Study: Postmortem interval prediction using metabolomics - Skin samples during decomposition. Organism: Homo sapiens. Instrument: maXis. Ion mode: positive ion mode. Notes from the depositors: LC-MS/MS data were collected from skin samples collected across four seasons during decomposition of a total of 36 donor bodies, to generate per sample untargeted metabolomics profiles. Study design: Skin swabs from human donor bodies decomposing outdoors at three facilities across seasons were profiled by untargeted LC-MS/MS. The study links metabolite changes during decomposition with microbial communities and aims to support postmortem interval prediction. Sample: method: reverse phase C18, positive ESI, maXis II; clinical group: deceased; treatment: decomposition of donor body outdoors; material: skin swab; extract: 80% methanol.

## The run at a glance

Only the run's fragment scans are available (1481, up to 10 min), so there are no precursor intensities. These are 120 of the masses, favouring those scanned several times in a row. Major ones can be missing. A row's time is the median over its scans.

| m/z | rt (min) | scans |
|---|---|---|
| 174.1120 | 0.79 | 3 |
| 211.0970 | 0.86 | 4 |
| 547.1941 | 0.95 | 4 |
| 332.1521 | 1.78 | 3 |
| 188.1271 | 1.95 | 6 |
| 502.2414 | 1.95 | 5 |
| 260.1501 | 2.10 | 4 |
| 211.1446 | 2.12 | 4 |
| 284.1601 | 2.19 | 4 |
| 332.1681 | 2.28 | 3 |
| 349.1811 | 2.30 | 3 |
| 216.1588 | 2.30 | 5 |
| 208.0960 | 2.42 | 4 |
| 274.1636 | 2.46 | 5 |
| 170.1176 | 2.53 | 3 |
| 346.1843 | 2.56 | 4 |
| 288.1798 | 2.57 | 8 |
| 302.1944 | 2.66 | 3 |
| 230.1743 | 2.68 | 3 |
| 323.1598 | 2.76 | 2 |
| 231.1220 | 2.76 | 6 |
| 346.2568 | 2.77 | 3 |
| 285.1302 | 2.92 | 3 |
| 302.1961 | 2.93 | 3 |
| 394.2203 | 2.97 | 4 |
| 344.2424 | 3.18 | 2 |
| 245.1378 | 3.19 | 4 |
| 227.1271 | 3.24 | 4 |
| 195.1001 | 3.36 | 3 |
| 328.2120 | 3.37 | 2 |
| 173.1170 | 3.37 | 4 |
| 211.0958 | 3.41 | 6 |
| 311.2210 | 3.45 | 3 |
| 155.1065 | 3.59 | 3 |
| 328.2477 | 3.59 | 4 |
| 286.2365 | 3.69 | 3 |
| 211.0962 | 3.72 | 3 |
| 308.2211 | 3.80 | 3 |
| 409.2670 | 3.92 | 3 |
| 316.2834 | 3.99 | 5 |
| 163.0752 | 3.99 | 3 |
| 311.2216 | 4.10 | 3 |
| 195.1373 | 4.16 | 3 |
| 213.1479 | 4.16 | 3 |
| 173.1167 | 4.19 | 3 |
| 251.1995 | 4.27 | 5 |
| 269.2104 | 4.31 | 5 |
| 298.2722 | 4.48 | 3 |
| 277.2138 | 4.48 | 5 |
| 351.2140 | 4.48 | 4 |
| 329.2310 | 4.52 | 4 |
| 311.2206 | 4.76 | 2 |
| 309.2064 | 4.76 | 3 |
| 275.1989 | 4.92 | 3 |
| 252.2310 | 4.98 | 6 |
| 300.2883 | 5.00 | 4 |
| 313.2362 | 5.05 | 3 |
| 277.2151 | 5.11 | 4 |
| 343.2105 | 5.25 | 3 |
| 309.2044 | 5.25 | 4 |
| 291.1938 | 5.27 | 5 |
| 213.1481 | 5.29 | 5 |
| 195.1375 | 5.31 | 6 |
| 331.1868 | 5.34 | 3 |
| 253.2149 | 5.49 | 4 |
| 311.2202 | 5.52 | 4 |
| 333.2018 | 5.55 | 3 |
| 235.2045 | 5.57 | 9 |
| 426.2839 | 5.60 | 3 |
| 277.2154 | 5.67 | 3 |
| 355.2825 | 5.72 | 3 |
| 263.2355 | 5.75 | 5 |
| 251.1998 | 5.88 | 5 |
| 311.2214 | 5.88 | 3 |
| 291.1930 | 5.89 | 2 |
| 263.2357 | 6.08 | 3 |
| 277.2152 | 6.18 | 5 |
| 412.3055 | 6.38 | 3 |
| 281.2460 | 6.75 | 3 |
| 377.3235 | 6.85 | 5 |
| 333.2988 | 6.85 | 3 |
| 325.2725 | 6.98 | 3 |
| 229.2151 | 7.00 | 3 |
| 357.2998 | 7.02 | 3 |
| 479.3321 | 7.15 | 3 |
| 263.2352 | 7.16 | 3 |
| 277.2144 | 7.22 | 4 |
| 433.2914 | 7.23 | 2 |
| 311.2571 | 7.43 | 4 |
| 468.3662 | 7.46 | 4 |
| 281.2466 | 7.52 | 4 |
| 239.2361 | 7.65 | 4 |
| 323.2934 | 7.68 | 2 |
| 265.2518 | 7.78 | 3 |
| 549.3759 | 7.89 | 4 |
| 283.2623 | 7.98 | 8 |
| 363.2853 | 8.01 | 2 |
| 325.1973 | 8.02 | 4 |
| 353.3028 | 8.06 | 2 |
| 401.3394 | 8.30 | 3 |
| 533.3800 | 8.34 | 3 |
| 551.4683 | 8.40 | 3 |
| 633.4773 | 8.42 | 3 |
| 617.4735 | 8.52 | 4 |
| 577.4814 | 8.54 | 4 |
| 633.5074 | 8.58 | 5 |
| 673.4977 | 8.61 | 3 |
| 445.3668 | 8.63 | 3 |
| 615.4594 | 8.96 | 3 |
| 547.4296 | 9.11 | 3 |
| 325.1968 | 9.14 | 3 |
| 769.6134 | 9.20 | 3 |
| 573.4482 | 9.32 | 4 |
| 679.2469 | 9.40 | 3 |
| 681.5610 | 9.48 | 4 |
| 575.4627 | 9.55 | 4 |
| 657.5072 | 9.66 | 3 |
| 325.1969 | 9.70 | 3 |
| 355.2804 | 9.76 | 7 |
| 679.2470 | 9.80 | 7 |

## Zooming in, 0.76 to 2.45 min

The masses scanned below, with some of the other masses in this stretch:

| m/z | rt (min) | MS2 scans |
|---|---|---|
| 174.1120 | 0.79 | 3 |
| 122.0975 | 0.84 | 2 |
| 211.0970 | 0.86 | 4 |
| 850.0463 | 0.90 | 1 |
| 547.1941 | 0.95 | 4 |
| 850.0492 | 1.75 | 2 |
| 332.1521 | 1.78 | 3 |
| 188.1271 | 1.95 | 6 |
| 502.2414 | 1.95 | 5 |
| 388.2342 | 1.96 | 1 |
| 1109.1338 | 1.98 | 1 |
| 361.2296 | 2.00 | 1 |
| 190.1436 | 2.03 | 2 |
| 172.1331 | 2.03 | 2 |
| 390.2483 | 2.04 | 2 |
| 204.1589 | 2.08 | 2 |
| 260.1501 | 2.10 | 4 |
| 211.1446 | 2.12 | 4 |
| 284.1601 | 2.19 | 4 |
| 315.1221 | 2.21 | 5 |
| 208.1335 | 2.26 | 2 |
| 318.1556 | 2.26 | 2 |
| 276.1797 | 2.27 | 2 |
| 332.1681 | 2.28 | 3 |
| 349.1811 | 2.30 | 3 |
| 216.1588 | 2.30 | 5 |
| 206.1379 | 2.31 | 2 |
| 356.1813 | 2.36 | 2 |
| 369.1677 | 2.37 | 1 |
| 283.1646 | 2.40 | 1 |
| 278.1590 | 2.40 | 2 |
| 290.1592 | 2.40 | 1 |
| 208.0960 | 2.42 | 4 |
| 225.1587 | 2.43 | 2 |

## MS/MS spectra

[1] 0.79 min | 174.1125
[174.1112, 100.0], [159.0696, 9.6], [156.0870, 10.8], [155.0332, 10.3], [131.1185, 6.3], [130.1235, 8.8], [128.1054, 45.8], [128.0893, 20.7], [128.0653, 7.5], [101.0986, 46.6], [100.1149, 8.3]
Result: C8H16NO3+; most likely C8H15NO3 as [M+H]+. No structure assigned.

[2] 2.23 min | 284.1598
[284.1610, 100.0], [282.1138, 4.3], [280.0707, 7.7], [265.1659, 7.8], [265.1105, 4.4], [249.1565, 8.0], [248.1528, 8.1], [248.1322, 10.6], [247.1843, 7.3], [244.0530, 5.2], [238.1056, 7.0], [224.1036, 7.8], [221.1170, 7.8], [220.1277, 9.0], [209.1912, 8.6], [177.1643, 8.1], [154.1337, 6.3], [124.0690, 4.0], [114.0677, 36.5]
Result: Tentative composition C13H22N3O4+. This ion alone may not settle the call.

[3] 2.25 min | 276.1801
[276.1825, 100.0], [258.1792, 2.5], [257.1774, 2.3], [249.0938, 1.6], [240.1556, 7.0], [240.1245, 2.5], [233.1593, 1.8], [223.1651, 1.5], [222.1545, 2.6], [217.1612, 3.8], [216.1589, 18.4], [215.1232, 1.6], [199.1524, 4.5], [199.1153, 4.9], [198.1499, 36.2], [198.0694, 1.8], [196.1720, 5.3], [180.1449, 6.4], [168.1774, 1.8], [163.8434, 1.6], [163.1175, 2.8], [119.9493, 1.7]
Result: C13H26NO5+; most likely C13H25NO5 as [M+H]+. No structure assigned. A better scan would help confirm this.
Peaks:
276.1825 = C13H26NO5+ (precursor)
216.1589 = C11H22NO3+ (loss of C2H4O2)
198.1499 = C11H20NO2+ (loss of C2H6O3)

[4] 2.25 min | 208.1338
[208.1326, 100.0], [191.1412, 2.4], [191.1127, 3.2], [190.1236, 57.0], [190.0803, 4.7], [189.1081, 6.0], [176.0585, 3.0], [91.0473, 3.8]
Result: Tentative composition C12H18NO2+.
Peaks:
208.1326 = C12H18NO2+ (precursor)
190.1236 = C12H16NO+ (loss of H2O)

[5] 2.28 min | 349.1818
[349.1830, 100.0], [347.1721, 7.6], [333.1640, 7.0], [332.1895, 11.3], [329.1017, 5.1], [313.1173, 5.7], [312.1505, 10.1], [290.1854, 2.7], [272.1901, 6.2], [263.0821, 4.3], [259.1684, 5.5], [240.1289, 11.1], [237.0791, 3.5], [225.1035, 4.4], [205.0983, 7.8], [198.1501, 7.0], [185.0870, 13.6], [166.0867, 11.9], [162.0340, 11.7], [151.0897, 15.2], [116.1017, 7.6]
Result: Tentative composition C14H30NaO8+. This ion alone may not settle the call.

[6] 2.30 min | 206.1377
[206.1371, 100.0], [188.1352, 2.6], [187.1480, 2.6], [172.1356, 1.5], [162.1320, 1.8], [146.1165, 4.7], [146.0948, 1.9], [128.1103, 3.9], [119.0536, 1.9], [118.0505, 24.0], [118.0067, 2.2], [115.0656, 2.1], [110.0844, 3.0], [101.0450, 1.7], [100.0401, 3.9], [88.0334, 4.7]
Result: Composition C9H20NO4+; not identified further. A better scan would help confirm this.
Peaks:
206.1371 = C9H20NO4+ (precursor)
146.1165 = C7H16NO2+ (loss of C2H4O2)
118.0505 = C4H8NO3+ (loss of C5H12O)
100.0401 = C4H6NO2+

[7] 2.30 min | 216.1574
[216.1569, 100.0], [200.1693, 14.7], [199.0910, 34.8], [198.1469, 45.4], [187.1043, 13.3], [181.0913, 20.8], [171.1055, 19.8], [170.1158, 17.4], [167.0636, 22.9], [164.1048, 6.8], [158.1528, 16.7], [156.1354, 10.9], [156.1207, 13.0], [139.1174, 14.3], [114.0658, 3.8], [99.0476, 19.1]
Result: Tentative composition C11H22NO3+. A better scan would help confirm this.

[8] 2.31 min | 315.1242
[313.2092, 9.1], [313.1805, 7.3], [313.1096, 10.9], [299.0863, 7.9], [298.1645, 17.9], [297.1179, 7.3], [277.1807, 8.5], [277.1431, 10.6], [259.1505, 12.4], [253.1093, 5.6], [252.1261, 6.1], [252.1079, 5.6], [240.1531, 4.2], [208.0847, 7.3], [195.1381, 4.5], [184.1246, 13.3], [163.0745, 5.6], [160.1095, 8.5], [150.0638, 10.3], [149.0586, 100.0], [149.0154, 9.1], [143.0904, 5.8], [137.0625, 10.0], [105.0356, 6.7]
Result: Likely Diethylene glycol dibenzoate, O=C(OCCOCCOC(=O)c1ccccc1)c1ccccc1 (C18H18O5, [M+H]+). A better scan would help confirm this.
Peaks:
163.0745 = C10H11O2+
149.0586 = C9H9O2+ (*CCOC(=O)c1ccccc1)
Chance of each structure for C18H18O5 [M+H]+:
Diethylene glycol dibenzoate, O=C(OCCOCCOC(=O)c1ccccc1)c1ccccc1: 87%
other: 13%

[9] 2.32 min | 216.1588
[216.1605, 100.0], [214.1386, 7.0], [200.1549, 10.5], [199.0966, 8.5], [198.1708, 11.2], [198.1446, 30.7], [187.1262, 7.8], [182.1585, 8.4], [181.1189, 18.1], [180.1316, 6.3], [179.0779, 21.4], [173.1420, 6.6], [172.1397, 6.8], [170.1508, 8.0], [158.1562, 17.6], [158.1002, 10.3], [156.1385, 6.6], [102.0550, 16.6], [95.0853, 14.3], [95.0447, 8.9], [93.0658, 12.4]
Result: Tentative composition C11H22NO3+.

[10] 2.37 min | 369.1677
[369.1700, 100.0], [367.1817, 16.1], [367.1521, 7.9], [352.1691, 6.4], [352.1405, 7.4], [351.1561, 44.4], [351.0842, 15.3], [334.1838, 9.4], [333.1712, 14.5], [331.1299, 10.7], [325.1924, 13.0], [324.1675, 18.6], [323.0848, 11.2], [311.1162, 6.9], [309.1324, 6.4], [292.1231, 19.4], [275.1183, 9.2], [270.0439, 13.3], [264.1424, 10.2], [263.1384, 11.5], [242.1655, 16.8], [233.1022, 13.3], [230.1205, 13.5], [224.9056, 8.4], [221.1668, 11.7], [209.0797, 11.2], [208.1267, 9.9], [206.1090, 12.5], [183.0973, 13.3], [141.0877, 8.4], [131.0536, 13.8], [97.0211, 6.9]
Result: Precursor loses NH3 to 352.1405, H2O to 351.1561.

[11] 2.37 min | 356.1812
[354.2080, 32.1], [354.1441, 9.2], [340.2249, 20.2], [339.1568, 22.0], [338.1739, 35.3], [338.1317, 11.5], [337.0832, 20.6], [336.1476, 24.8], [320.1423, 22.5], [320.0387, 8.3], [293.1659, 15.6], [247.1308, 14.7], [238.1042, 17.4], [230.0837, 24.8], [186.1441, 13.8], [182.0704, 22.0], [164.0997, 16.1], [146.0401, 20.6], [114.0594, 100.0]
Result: Precursor loses NH3 to 339.1568, H2O to 338.1739.

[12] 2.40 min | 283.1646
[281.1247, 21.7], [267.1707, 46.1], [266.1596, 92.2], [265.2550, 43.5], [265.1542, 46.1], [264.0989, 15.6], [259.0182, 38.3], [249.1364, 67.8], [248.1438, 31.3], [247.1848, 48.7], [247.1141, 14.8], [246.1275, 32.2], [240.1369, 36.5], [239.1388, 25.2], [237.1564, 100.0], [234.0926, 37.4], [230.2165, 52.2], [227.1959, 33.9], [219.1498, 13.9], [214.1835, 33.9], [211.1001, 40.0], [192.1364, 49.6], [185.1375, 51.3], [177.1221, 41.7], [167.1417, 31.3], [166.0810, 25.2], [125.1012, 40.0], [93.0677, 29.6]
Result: Precursor loses H2O to 265.1542, CH2O2 + H2O to 219.1498.

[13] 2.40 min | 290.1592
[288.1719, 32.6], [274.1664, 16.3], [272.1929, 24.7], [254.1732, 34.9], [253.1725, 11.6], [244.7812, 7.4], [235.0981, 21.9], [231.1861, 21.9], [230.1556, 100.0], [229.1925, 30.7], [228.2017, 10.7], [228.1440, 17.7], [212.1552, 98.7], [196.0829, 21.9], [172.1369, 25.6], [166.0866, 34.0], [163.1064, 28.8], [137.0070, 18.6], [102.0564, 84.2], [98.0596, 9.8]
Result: Low-mass fragments fit 102.0564 C4H8NO2+.

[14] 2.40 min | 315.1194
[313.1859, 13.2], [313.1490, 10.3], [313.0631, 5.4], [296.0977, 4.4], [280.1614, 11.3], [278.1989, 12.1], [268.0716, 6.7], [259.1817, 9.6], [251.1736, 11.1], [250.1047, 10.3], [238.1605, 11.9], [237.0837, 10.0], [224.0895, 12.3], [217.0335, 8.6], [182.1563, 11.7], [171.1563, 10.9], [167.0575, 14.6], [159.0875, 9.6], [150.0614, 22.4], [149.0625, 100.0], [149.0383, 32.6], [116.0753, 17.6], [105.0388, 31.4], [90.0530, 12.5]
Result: Composition C18H19O5+; not identified further. A better scan would help confirm this. Some main peaks are unassigned, so the spectrum may be mixed.

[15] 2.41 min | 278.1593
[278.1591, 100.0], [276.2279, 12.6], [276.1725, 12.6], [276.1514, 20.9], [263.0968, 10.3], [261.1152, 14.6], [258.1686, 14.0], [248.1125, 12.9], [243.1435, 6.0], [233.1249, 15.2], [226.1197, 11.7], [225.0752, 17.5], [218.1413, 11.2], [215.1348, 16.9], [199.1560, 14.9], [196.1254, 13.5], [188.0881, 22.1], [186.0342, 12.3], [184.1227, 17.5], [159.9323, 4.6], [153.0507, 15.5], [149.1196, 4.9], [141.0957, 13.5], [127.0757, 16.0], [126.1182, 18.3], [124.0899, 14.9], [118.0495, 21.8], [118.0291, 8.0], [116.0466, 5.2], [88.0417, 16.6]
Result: Precursor loses C5H7NO3 to 149.1196. Low-mass fragments fit 118.0495 C4H8NO3+.

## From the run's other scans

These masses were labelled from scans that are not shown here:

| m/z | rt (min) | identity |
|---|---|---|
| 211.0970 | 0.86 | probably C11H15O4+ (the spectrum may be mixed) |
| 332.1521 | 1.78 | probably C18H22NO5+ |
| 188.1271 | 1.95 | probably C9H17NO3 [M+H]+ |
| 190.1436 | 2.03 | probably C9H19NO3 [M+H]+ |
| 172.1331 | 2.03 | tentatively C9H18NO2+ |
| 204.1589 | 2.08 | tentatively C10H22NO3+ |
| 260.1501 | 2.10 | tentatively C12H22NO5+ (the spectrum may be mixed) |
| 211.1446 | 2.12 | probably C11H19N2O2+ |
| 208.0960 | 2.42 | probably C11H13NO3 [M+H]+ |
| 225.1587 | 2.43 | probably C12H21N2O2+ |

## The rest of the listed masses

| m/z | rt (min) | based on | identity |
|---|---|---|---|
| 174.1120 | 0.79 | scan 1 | probably C8H15NO3 [M+H]+ |
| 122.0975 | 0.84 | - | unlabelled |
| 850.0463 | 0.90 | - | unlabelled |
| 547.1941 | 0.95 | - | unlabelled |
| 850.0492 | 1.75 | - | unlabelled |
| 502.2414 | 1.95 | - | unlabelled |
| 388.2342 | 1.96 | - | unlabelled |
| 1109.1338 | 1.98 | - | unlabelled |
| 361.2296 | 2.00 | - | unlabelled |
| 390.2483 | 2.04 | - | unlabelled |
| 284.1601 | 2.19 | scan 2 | tentatively C13H22N3O4+ |
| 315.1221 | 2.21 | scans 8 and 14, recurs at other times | likely Diethylene glycol dibenzoate, C18H18O5 [M+H]+, usually a lab contaminant (perhaps background, or a peak's tail) |
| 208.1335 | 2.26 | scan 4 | tentatively C12H18NO2+ |
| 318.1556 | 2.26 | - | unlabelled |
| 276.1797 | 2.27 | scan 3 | probably C13H25NO5 [M+H]+ |
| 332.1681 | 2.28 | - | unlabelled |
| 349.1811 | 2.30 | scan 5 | tentatively C14H30NaO8+ |
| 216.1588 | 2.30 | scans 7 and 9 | tentatively C11H22NO3+ |
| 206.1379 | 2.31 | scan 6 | probably C9H20NO4+ |
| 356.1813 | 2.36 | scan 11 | unlabelled |
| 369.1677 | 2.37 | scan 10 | unlabelled |
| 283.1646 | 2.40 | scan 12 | unlabelled |
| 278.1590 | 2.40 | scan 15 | unlabelled |
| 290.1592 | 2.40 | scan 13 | unlabelled |